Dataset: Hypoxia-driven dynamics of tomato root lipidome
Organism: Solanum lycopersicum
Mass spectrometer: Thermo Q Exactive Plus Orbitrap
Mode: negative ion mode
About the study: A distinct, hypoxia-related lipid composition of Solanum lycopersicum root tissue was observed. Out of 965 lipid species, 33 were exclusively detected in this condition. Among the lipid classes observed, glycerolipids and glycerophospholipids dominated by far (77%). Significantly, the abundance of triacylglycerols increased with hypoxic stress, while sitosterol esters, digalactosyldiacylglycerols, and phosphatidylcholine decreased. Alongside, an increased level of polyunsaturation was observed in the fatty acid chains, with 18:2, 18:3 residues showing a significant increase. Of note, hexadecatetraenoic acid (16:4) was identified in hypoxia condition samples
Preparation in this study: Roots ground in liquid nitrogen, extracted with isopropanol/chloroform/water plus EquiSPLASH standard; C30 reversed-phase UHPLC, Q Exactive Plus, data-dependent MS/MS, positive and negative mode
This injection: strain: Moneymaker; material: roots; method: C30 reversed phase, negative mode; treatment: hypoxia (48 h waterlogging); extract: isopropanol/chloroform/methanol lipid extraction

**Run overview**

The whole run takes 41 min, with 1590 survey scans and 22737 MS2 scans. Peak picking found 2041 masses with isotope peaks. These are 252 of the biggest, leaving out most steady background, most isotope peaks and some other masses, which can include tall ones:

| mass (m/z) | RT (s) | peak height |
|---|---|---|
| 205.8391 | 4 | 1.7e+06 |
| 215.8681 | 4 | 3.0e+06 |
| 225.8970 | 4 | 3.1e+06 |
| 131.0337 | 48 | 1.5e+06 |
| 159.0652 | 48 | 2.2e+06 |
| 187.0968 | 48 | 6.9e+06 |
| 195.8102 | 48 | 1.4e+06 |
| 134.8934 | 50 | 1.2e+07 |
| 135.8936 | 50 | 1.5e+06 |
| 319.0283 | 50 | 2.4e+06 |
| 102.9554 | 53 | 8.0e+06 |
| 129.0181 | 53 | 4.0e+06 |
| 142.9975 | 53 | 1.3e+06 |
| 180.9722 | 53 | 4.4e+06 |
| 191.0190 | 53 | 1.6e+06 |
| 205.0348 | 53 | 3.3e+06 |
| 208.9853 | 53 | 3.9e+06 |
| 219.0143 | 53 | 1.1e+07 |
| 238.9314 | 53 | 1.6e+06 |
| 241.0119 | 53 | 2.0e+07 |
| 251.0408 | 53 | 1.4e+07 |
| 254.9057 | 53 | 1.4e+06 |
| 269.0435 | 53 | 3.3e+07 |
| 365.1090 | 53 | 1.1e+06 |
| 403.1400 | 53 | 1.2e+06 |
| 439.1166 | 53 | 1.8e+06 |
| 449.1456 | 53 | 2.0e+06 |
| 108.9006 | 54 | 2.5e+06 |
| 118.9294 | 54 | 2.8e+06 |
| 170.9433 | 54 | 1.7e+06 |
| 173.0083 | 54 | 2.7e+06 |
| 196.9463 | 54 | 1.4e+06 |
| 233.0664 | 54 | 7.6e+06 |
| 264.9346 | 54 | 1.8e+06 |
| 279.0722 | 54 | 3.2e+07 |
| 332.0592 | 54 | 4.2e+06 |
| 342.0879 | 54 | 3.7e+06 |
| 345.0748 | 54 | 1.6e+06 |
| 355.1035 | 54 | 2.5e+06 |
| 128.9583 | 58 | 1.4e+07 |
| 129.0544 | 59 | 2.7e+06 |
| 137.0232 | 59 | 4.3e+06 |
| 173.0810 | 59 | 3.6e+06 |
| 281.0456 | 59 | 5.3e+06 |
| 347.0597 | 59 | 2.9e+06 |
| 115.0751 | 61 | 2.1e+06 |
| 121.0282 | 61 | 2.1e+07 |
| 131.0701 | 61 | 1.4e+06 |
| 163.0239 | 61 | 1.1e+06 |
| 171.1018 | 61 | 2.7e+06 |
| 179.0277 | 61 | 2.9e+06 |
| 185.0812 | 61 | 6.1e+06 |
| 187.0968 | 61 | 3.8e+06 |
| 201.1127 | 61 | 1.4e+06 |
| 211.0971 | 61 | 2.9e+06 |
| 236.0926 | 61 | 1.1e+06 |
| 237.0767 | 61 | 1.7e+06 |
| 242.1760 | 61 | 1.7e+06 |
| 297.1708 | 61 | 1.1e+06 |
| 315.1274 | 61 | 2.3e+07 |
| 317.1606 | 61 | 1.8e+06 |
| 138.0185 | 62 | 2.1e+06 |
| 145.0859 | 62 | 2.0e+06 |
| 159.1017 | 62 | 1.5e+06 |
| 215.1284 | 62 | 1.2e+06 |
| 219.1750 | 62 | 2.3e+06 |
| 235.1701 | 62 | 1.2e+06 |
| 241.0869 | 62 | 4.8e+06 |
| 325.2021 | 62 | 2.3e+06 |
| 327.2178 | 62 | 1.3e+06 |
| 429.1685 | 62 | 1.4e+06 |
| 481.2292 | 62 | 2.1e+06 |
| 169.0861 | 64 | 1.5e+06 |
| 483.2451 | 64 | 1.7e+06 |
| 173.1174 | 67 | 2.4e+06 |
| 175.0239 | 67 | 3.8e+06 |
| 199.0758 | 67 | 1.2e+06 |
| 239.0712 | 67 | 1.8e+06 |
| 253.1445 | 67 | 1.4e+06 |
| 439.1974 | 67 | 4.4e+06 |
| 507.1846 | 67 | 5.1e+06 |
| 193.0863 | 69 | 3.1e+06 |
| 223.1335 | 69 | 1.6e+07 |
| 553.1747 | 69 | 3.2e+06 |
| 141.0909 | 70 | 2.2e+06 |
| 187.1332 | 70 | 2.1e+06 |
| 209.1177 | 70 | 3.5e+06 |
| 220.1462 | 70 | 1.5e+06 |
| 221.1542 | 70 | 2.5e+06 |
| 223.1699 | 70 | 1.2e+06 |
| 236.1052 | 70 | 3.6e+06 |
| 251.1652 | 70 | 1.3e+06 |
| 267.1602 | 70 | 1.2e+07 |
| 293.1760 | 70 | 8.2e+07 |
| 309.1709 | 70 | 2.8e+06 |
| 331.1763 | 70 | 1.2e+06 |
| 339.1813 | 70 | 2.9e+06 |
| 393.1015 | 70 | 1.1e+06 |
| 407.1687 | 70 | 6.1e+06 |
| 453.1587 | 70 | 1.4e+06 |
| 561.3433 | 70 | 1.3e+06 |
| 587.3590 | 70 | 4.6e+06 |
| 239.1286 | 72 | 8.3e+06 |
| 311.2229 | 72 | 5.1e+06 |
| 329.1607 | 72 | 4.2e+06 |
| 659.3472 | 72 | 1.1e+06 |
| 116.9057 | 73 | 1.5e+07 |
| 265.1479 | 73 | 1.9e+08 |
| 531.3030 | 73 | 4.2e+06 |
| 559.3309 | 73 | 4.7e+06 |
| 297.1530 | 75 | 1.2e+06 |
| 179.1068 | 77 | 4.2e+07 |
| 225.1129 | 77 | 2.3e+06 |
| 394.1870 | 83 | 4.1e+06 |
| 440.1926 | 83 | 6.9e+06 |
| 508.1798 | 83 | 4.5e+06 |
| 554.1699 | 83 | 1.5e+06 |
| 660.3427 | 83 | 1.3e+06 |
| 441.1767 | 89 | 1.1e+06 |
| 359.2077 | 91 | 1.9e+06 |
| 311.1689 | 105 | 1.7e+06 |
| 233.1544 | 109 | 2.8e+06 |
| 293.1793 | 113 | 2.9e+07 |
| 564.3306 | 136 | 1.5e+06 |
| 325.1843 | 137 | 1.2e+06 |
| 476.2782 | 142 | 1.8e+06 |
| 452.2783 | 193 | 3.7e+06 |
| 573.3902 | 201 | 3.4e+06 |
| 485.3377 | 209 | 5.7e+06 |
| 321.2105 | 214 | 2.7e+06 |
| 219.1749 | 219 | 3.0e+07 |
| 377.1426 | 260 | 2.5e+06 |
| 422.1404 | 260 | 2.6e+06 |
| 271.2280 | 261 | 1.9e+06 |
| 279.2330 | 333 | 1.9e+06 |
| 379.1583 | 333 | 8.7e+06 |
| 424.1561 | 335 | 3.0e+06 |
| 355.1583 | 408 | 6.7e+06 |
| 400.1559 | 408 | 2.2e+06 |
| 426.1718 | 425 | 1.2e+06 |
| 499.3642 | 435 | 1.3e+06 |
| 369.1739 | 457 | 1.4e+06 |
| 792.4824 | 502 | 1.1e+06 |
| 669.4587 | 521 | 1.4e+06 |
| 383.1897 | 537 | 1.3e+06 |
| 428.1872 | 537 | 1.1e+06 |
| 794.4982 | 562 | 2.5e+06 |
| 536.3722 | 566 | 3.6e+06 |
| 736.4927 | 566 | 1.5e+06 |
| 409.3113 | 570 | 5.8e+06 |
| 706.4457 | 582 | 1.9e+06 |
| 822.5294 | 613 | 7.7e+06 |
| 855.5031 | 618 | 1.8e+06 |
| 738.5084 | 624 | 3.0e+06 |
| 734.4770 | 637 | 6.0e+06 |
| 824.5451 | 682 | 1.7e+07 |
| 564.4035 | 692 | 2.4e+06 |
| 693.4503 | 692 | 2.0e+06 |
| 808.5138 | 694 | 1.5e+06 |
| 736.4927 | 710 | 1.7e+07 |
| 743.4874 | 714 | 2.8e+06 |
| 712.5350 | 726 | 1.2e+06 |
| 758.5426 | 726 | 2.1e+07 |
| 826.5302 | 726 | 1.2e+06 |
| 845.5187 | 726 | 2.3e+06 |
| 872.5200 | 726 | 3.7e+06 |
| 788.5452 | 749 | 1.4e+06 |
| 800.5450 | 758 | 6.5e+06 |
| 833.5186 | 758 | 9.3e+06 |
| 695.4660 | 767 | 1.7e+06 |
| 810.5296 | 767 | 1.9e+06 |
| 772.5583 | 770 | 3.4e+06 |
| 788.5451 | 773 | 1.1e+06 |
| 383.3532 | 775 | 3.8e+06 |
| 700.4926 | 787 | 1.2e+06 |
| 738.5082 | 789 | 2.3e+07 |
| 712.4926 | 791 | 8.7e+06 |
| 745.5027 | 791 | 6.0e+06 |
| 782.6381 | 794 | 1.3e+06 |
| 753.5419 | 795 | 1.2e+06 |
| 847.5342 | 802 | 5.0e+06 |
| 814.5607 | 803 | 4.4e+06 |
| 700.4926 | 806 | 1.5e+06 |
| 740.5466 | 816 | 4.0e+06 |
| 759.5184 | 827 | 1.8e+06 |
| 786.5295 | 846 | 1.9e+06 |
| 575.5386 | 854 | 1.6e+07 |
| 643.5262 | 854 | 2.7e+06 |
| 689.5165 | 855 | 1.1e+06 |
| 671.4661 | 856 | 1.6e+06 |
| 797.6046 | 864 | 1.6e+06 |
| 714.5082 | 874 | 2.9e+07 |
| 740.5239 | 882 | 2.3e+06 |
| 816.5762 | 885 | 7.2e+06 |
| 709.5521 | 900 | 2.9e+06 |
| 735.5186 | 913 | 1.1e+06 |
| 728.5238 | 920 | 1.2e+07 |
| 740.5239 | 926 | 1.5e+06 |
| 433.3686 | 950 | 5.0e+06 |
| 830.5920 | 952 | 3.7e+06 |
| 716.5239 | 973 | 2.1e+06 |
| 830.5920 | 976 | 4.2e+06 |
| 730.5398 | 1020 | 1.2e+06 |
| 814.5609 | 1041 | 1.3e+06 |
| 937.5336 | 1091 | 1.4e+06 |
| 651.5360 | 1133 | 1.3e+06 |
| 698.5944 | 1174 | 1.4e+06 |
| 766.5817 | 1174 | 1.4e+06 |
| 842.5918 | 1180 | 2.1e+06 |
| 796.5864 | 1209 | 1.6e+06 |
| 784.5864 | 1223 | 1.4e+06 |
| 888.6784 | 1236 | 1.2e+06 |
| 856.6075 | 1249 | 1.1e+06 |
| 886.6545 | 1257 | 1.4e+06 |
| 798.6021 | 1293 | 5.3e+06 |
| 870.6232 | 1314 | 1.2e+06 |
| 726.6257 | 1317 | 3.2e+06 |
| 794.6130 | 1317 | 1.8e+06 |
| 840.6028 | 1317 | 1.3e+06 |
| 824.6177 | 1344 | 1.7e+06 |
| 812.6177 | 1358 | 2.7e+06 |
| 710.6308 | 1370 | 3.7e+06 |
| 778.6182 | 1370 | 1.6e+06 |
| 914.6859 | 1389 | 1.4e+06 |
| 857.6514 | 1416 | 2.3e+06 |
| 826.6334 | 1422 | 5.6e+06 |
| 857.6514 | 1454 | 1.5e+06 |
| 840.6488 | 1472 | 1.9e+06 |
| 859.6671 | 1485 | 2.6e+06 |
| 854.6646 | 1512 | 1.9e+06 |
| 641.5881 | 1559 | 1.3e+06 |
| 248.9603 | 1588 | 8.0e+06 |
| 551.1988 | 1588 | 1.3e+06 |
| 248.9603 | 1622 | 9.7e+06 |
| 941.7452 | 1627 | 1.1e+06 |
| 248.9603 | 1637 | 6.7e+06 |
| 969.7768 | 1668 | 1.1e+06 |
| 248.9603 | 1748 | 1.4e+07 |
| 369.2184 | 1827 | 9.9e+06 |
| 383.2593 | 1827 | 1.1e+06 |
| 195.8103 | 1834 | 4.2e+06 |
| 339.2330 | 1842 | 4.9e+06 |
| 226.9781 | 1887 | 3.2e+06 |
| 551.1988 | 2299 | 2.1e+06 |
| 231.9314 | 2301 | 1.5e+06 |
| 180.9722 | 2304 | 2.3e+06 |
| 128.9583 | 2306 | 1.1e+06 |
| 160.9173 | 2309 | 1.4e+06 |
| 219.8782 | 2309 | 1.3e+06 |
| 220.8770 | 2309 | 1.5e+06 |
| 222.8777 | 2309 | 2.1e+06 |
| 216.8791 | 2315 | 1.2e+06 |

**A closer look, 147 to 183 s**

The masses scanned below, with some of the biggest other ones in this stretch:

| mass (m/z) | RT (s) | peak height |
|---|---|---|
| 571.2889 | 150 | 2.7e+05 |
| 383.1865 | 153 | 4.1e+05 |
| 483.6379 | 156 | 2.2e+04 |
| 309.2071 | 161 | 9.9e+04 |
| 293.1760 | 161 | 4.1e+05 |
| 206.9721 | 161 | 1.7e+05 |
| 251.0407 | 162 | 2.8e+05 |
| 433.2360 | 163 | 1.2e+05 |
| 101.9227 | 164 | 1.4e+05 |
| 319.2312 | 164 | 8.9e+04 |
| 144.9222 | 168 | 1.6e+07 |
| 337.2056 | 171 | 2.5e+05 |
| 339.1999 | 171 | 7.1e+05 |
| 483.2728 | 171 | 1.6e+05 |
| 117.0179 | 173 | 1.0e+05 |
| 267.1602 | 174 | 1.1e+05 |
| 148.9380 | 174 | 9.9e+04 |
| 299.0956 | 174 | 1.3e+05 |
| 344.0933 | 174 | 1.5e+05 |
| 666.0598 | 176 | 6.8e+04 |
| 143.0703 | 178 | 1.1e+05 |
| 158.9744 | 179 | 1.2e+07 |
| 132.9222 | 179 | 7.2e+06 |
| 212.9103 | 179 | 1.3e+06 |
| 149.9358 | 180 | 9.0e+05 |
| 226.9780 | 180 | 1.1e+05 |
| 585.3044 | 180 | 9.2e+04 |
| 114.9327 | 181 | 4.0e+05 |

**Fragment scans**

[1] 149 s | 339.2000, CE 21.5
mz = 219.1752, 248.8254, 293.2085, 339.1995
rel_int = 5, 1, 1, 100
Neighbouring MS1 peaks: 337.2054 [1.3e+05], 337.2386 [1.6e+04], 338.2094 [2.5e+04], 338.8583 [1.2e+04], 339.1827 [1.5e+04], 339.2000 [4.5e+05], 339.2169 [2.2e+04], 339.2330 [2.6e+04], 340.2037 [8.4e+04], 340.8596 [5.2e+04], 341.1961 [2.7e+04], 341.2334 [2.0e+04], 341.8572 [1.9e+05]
Ion C19H31O3S-, likely [M-H]- of C19H32O3S; structure open. A better scan would help confirm this.
Peaks:
  339.1995 C19H31O3S- precursor
  219.1752 C15H23O-

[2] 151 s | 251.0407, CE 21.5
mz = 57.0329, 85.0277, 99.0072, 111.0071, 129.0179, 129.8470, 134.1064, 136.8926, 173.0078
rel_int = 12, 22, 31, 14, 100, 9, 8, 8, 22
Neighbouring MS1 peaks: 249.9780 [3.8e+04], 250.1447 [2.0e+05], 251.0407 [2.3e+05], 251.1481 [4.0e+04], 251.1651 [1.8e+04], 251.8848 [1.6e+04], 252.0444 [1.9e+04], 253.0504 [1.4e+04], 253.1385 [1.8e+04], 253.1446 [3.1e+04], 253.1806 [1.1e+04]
The ion is C8H11O9-.

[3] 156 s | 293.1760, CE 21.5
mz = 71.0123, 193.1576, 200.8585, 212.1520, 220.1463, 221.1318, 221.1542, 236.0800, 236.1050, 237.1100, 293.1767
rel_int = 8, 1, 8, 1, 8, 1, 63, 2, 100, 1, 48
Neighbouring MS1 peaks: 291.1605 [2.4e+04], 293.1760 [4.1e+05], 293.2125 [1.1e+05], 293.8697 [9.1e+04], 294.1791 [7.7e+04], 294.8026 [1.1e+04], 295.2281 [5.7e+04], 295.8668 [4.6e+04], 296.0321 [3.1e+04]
The ion is C17H25O4-.
Peaks:
  293.1767 C17H25O4- precursor
  236.1050 C13H16O4-•
  221.1542 C14H21O2-

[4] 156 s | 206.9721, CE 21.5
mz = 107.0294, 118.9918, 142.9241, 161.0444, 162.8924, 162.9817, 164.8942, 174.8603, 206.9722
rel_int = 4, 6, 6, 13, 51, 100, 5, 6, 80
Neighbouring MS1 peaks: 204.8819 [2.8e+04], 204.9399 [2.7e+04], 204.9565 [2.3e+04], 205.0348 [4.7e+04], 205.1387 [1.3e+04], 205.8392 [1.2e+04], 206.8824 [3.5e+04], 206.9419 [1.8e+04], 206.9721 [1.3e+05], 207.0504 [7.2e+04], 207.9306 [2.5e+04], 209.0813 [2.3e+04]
Likely inorganic or metal-containing ion.

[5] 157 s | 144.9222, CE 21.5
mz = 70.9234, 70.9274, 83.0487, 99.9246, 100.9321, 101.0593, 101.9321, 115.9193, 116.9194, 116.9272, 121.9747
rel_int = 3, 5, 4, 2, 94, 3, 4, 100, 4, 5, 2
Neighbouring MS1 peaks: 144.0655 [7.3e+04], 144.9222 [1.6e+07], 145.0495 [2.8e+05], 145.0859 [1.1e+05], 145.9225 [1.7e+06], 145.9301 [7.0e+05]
Likely inorganic or metal-containing ion.

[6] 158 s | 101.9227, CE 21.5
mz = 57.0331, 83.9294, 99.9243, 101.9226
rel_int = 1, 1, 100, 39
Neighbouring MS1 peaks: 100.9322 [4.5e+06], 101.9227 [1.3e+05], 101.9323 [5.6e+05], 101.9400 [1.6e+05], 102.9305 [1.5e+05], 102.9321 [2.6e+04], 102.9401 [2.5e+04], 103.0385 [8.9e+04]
Likely inorganic or metal-containing ion. A better scan would help confirm this. The spectrum may be mixed.

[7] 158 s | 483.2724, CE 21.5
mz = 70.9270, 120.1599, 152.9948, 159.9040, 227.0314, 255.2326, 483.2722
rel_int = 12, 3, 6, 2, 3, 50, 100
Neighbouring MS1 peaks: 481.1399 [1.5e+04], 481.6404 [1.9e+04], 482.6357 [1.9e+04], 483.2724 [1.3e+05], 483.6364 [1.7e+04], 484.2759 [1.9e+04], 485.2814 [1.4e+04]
[M-H]- of LPG 16:0, C22H45O9P (rule-based lipid annotation).
Peaks:
  483.2722 C22H44O9P- precursor
  255.2326 C16H31O2-
  152.9948 C3H6O5P-

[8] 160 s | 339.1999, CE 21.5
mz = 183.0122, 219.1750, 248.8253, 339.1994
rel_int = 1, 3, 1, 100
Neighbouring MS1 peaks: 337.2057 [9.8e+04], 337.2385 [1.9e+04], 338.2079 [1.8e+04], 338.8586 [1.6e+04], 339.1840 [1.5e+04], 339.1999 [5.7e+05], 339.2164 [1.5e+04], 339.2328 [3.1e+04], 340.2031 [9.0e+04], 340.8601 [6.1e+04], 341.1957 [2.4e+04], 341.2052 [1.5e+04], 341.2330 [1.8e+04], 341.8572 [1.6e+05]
Ion C19H31O3S-, likely [M-H]- of C19H32O3S; structure open.
Peaks:
  339.1994 C19H31O3S- precursor
  219.1750 C15H23O-
  183.0122 C8H7O3S-

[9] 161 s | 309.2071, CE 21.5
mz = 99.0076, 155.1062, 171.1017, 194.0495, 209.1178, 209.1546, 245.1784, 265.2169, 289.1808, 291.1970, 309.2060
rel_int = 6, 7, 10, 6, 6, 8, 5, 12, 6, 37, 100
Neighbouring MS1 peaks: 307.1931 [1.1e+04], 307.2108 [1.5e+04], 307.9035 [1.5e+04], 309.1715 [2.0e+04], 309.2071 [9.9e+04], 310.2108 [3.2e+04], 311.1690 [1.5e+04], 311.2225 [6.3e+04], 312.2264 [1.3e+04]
Ion C18H29O4-, likely [M-H]- of C18H30O4; structure open.
Peaks:
  309.2060 C18H29O4- precursor
  291.1970 C18H27O3-
  265.2169 C17H29O2-
  209.1546 C13H21O2-
  209.1178 C12H17O3-
  171.1017 C9H15O3-

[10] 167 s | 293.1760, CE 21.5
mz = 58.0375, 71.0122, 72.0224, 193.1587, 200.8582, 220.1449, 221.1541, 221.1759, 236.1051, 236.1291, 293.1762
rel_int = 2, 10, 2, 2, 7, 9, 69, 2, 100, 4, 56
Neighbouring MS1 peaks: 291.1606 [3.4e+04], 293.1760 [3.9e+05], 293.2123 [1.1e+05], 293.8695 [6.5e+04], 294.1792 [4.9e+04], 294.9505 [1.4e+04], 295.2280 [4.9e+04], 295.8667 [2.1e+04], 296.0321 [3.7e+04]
Ion C17H25O4-, likely [M-H]- of C17H26O4; structure open.
Ranked candidates for C17H26O4 [M-H]-:
  CC(C)(C)C1=CC(O)(CCC(=O)O)C=C(C(C)(C)C)C1=O 37%
  CCOC(=O)C1=CC(O)(C(C)(C)C)C(=O)C(C(C)(C)C)=C1 4%
  (3,5-ditert-butyl-4-hydroxyphenyl) 3-hydroxypropanoate, CC(C)(C)c1cc(OC(=O)CCO)cc(C(C)(C)C)c1O 4%
  something else 55%
Peaks:
  293.1762 C17H25O4- precursor
  236.1051 C13H16O4-•
  221.1541 C14H21O2-

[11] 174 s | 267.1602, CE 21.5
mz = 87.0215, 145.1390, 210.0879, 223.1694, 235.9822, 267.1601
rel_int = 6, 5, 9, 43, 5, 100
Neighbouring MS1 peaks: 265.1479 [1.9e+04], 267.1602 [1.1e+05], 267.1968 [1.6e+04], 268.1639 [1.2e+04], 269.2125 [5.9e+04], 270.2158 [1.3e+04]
The ion is C15H23O4-.
Peaks:
  267.1601 C15H23O4- precursor
  223.1694 C14H23O2-

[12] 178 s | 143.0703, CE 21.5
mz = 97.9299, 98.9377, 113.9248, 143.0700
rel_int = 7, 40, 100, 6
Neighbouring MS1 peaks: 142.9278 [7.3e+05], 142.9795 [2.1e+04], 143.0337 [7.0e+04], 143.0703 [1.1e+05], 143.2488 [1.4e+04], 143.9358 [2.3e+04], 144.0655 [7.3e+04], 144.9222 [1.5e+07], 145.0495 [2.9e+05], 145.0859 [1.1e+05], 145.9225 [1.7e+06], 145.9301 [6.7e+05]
Likely inorganic or metal-containing ion. The spectrum may be mixed.

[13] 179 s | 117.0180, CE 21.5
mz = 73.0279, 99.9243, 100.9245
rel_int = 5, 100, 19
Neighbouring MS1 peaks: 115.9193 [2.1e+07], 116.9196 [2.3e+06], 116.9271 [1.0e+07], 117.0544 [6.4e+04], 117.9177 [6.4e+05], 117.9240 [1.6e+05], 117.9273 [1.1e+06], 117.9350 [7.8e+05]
Likely inorganic or metal-containing ion. The spectrum may be mixed.

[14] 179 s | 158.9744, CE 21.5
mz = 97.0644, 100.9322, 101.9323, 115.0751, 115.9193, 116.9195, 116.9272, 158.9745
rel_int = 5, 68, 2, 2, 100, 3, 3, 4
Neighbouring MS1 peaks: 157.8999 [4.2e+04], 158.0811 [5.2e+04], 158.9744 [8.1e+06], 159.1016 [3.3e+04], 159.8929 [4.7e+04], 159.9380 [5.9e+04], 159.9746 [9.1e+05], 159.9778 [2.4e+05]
Likely inorganic or metal-containing ion.

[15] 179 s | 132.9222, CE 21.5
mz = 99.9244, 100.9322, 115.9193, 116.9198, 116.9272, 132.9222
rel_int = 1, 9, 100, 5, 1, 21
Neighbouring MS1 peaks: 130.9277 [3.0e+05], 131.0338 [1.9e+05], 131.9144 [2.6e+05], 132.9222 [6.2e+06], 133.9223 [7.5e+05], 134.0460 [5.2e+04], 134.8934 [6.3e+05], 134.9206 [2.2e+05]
Likely inorganic or metal-containing ion. A better scan would help confirm this.

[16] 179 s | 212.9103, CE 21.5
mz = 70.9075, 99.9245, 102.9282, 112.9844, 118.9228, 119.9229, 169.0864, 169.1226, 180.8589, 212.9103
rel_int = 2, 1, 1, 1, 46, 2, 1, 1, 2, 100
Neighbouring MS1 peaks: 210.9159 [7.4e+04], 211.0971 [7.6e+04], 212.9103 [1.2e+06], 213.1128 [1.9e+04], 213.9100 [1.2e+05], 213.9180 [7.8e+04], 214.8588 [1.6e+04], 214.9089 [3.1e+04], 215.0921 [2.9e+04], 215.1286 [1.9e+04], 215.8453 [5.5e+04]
Likely inorganic or metal-containing ion.

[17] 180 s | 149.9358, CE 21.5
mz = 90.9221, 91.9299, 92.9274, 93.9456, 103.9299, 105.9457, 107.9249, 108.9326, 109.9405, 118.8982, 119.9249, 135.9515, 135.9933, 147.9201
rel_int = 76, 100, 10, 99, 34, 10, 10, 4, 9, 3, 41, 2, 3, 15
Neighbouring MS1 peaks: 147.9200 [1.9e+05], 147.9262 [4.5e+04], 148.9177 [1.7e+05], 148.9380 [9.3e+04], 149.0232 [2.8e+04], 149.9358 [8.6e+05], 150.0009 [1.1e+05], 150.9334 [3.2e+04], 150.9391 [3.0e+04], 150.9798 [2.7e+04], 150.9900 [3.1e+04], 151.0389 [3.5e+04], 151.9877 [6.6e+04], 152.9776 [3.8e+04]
Likely inorganic or metal-containing ion.

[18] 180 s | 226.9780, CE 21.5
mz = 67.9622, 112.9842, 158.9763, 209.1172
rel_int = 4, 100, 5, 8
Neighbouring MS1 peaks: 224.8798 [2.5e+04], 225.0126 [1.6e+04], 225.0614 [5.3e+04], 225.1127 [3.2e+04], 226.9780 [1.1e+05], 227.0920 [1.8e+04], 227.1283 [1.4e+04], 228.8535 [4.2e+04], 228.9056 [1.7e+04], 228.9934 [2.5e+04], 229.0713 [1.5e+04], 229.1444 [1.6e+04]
Likely inorganic or metal-containing ion. A better scan would help confirm this.

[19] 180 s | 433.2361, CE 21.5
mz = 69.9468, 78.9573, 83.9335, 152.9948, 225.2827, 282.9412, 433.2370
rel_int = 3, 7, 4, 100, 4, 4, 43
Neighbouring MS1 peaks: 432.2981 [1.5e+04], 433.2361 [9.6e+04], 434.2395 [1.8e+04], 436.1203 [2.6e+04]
Ion formula probably C21H38O7P-.

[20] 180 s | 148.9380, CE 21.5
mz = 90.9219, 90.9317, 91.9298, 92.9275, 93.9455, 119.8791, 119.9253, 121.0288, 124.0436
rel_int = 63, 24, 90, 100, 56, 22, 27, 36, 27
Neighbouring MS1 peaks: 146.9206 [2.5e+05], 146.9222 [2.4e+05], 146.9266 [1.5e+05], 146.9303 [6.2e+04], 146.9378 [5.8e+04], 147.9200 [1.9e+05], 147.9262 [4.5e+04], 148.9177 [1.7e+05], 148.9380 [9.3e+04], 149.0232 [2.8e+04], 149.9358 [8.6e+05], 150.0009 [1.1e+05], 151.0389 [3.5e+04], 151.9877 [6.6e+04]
Likely inorganic or metal-containing ion. The spectrum may be mixed.

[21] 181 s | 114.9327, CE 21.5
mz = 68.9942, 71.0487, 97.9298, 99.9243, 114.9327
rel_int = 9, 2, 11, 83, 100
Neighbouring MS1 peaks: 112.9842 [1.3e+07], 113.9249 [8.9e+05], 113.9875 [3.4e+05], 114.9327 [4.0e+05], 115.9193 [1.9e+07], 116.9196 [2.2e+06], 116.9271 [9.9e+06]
Likely inorganic or metal-containing ion. A better scan would help confirm this.

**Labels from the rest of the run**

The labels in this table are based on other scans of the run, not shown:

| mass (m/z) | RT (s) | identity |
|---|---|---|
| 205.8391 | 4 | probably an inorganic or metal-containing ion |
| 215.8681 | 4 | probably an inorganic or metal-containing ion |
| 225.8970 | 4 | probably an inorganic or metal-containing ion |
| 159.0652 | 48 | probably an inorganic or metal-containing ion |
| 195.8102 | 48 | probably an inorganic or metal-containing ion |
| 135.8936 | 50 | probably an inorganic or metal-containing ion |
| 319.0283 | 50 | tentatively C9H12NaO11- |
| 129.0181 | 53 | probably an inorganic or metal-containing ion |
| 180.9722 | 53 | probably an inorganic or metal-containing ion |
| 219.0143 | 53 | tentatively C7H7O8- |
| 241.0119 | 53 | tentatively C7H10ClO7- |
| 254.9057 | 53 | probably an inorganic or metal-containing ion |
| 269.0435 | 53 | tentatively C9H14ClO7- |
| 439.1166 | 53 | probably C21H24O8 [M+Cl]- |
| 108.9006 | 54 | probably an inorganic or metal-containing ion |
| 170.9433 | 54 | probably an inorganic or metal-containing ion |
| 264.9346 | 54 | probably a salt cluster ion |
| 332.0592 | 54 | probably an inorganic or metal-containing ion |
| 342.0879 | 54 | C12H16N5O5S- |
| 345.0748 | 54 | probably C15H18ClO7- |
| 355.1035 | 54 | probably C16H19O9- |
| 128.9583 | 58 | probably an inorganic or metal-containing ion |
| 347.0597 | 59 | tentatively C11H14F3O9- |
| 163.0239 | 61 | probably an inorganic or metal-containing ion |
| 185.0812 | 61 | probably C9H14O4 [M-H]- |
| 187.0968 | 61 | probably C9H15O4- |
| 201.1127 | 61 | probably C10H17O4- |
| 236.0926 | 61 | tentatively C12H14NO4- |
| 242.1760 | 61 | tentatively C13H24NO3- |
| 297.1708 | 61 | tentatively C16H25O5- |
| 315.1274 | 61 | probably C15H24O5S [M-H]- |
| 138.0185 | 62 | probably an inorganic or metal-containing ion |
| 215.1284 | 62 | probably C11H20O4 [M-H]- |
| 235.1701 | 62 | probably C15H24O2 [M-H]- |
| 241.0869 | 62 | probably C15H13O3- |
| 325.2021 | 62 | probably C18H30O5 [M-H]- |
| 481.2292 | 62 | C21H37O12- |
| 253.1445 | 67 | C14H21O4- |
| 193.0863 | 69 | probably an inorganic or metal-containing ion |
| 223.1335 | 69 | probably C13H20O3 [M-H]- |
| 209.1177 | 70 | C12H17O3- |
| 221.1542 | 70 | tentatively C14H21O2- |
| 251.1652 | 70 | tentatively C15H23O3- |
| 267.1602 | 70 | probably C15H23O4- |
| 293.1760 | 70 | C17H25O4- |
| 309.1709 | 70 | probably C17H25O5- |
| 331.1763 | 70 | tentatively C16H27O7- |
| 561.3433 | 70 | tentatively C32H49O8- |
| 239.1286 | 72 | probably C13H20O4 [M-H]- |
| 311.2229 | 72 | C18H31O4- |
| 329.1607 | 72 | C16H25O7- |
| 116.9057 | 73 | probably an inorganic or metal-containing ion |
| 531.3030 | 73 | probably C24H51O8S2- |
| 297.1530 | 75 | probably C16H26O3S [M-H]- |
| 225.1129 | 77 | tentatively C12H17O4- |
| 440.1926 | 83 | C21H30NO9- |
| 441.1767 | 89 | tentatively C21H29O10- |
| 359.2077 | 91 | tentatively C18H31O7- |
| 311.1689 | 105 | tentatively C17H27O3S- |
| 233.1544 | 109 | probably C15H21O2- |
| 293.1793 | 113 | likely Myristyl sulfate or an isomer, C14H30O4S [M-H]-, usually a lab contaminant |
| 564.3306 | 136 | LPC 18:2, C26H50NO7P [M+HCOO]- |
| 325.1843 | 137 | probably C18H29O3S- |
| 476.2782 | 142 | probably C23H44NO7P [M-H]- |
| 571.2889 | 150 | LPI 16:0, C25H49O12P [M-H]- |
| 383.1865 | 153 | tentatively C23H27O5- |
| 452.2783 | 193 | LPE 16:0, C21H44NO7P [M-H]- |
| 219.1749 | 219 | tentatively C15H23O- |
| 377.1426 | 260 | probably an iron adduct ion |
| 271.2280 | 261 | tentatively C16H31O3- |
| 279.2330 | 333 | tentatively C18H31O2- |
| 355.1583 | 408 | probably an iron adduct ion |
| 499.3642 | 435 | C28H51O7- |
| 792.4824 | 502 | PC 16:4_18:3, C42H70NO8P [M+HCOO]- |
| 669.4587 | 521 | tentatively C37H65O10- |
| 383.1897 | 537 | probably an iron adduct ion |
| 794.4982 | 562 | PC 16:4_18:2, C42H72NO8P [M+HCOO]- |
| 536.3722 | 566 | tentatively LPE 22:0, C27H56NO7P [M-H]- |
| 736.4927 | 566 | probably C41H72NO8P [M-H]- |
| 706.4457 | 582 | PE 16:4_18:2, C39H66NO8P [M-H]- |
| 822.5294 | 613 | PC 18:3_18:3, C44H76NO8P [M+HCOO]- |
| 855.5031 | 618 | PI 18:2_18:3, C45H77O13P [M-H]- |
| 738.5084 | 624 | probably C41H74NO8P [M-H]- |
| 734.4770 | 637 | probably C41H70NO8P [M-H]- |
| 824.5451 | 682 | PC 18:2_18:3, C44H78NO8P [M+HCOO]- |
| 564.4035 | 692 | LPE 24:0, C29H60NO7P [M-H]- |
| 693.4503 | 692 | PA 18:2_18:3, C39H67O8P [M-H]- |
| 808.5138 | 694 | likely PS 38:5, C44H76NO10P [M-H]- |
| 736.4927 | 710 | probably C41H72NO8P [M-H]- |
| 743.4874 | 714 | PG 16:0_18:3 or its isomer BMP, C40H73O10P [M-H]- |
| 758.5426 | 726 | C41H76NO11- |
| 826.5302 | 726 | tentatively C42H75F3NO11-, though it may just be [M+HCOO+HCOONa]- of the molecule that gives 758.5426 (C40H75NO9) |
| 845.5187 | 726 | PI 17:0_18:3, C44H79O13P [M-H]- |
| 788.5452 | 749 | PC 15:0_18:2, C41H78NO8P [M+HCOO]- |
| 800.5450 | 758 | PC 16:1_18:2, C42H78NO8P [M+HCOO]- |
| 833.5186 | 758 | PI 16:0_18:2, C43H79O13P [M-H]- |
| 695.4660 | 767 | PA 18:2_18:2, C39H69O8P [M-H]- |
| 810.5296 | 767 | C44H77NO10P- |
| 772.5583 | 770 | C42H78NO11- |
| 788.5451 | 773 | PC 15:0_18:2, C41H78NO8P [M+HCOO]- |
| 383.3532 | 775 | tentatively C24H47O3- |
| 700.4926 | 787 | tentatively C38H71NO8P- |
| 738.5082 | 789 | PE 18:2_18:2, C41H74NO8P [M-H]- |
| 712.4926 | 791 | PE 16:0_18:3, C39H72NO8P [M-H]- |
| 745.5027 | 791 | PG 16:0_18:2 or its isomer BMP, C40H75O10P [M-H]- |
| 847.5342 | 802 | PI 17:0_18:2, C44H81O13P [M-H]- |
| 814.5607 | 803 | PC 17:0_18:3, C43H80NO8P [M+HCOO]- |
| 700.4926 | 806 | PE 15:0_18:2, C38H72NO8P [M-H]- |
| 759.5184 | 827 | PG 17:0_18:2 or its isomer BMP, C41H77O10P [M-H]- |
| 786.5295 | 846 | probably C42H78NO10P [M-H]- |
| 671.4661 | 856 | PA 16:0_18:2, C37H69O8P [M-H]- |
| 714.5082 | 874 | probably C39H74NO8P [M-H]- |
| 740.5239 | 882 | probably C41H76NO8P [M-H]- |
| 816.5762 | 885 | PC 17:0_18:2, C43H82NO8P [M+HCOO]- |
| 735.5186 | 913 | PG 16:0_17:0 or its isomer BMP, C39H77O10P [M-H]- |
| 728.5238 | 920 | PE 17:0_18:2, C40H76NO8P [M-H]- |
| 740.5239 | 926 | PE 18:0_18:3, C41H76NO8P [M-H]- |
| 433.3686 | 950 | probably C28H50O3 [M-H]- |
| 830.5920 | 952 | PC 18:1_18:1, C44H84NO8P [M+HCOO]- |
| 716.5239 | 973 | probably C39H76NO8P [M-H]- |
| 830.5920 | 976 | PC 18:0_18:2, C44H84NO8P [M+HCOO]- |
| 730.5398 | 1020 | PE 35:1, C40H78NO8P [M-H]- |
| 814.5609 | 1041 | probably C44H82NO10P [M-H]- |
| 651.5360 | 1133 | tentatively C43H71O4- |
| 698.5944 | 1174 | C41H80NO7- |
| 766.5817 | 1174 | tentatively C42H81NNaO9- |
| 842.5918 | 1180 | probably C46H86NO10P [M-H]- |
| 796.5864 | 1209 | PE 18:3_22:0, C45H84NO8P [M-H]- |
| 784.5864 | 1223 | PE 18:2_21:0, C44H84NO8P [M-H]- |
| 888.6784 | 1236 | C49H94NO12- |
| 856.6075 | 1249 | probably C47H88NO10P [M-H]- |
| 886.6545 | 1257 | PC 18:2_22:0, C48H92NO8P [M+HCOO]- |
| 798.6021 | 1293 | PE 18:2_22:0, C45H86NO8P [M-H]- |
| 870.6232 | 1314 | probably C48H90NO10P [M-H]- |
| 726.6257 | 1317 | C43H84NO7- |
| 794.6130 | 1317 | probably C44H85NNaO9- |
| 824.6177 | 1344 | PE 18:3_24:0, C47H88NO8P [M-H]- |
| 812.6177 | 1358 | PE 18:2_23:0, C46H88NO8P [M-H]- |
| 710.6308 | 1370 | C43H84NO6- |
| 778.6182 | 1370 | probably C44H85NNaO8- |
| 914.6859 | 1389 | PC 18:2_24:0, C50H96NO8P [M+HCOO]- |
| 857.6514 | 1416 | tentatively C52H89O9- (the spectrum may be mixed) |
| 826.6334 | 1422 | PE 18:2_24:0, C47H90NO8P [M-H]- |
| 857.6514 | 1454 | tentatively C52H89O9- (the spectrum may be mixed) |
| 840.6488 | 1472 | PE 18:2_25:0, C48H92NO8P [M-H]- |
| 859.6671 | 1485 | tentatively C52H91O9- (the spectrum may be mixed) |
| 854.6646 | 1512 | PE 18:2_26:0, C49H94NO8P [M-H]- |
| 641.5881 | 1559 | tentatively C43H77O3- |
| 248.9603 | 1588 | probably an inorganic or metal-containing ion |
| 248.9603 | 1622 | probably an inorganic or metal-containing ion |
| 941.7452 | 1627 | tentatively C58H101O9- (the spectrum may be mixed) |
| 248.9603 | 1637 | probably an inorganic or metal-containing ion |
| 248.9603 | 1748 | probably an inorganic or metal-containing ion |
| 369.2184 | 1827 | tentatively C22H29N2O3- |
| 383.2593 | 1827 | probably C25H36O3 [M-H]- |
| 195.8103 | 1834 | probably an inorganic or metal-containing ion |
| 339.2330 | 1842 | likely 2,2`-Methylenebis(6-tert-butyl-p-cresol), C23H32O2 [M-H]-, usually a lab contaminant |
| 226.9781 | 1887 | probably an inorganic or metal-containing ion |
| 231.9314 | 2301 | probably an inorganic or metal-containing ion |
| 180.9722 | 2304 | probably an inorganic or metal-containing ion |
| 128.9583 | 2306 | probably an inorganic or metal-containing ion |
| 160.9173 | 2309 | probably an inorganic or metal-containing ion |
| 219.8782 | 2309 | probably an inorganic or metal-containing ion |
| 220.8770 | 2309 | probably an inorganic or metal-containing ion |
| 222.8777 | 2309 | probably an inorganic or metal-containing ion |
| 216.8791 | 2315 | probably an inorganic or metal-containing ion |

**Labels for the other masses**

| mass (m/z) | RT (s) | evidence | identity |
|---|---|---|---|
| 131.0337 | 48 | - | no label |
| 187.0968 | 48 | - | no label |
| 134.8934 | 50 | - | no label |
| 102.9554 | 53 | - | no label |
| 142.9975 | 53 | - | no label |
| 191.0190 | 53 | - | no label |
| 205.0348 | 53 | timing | probably [M-H]- of the molecule that gives 241.0119 (tentatively C7H10O7) |
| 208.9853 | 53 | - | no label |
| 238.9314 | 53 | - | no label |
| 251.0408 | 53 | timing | probably [M+HCOO]- of the molecule that gives 241.0119 (tentatively C7H10O7) |
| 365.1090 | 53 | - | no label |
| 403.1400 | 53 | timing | probably [M-H]- of the molecule that gives 439.1166 (C21H24O8) |
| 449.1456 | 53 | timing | probably [M+HCOO]- of the molecule that gives 439.1166 (C21H24O8) |
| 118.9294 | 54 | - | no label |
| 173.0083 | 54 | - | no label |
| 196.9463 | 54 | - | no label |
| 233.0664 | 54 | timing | probably [M-H]- of the molecule that gives 269.0435 (tentatively C9H14O7) |
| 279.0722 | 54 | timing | probably [M+HCOO]- of the molecule that gives 269.0435 (tentatively C9H14O7) |
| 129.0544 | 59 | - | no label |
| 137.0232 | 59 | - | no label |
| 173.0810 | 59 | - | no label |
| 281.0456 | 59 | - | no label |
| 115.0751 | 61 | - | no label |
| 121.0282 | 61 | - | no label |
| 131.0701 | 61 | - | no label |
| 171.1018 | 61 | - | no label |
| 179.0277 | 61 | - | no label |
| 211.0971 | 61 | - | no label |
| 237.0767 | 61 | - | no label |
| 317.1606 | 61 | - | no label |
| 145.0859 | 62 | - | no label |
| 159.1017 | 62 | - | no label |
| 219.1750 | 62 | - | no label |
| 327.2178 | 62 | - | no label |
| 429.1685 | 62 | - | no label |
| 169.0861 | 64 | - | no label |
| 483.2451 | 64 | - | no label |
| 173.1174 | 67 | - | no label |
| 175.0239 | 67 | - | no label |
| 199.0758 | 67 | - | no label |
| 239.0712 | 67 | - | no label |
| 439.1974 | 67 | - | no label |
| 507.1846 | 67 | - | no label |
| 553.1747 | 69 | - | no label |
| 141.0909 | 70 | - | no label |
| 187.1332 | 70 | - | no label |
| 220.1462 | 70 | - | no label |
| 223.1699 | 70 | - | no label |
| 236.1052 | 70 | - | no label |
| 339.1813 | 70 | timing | probably [M+HCOO]- of the molecule that gives 293.1760 (C17H26O4) |
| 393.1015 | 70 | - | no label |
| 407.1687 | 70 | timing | probably [M+CF3COO]- of the molecule that gives 293.1760 (C17H26O4) |
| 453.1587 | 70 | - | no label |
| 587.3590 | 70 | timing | probably [2M-H]- of the molecule that gives 293.1760 (C17H26O4) |
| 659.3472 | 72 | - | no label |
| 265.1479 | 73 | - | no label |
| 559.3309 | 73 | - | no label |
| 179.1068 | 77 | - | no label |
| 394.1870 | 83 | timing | probably [M-H]- of the molecule that gives 440.1926 (C20H29NO7) |
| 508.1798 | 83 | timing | probably [M+HCOO+HCOONa]- of the molecule that gives 440.1926 (C20H29NO7) |
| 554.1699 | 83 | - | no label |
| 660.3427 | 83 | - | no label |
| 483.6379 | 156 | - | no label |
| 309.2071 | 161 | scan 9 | probably C18H30O4 [M-H]- |
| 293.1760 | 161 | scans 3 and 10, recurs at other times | probably C17H26O4 [M-H]- (perhaps background, or a peak's tail) |
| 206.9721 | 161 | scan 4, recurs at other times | probably an inorganic or metal-containing ion (perhaps background, or a peak's tail) |
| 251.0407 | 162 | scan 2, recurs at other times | probably C8H11O9- (perhaps background, or a peak's tail) |
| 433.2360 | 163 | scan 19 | tentatively C21H38O7P- |
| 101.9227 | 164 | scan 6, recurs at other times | probably an inorganic or metal-containing ion (perhaps background, or a peak's tail) |
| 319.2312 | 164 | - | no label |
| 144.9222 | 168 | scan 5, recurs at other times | probably an inorganic or metal-containing ion (perhaps background, or a peak's tail) |
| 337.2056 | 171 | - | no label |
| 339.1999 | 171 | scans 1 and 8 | probably C19H32O3S [M-H]- |
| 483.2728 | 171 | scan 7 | LPG 16:0, C22H45O9P [M-H]- |
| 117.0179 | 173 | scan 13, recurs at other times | probably an inorganic or metal-containing ion (perhaps background, or a peak's tail) |
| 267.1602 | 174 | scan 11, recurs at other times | C15H23O4- (perhaps background, or a peak's tail) |
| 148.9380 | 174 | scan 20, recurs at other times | probably an inorganic or metal-containing ion (perhaps background, or a peak's tail) |
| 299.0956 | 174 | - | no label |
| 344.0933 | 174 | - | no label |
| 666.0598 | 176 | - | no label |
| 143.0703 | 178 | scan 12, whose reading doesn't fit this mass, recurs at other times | no label (perhaps background, or a peak's tail) |
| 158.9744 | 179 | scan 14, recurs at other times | probably an inorganic or metal-containing ion (perhaps background, or a peak's tail) |
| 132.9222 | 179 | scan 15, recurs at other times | probably an inorganic or metal-containing ion (perhaps background, or a peak's tail) |
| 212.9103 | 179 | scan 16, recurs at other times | probably an inorganic or metal-containing ion (perhaps background, or a peak's tail) |
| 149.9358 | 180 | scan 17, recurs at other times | probably an inorganic or metal-containing ion (perhaps background, or a peak's tail) |
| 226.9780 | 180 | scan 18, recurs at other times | probably an inorganic or metal-containing ion (perhaps background, or a peak's tail) |
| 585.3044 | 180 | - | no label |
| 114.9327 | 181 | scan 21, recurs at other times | probably an inorganic or metal-containing ion (perhaps background, or a peak's tail) |
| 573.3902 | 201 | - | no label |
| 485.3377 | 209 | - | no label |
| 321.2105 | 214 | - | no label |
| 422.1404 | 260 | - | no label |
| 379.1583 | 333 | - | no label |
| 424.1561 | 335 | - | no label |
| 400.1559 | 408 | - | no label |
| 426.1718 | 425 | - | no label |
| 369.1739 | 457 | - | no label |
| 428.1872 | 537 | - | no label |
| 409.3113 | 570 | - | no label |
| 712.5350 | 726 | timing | probably [M-H]- of the molecule that gives 758.5426 (C40H75NO9) |
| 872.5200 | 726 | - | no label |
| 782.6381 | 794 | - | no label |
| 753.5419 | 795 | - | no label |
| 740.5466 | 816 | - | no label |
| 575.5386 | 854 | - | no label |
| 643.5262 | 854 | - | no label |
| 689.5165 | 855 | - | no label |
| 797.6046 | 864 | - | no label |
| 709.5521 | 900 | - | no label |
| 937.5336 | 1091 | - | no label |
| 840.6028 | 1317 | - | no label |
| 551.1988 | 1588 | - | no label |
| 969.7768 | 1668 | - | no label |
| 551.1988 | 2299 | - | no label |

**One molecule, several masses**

- At 53 s, 3 masses probably come from one molecule, C21H24O8: 439.1166 [M+Cl]-, 403.1400 [M-H]- and 449.1456 [M+HCOO]-.
- At 53 s, 3 masses probably come from one molecule, C9H14O7: 269.0435 [M+Cl]-, 233.0664 [M-H]- and 279.0722 [M+HCOO]-.
- At 53 s, 3 masses probably come from one molecule, C7H10O7: 241.0119 [M+Cl]-, 205.0348 [M-H]- and 251.0408 [M+HCOO]-.
- At 70 s, 4 masses probably come from one molecule, C17H26O4: 293.1760 [M-H]-, 339.1813 [M+HCOO]-, 407.1687 [M+CF3COO]- and 587.3590 [2M-H]-.
- At 83 s, 3 masses probably come from one molecule, C20H29NO7: 440.1926 [M+HCOO]-, 394.1870 [M-H]- and 508.1798 [M+HCOO+HCOONa]-.
- At 726 s, 2 masses probably come from one molecule, C40H75NO9: 758.5426 [M+HCOO]- and 712.5350 [M-H]-.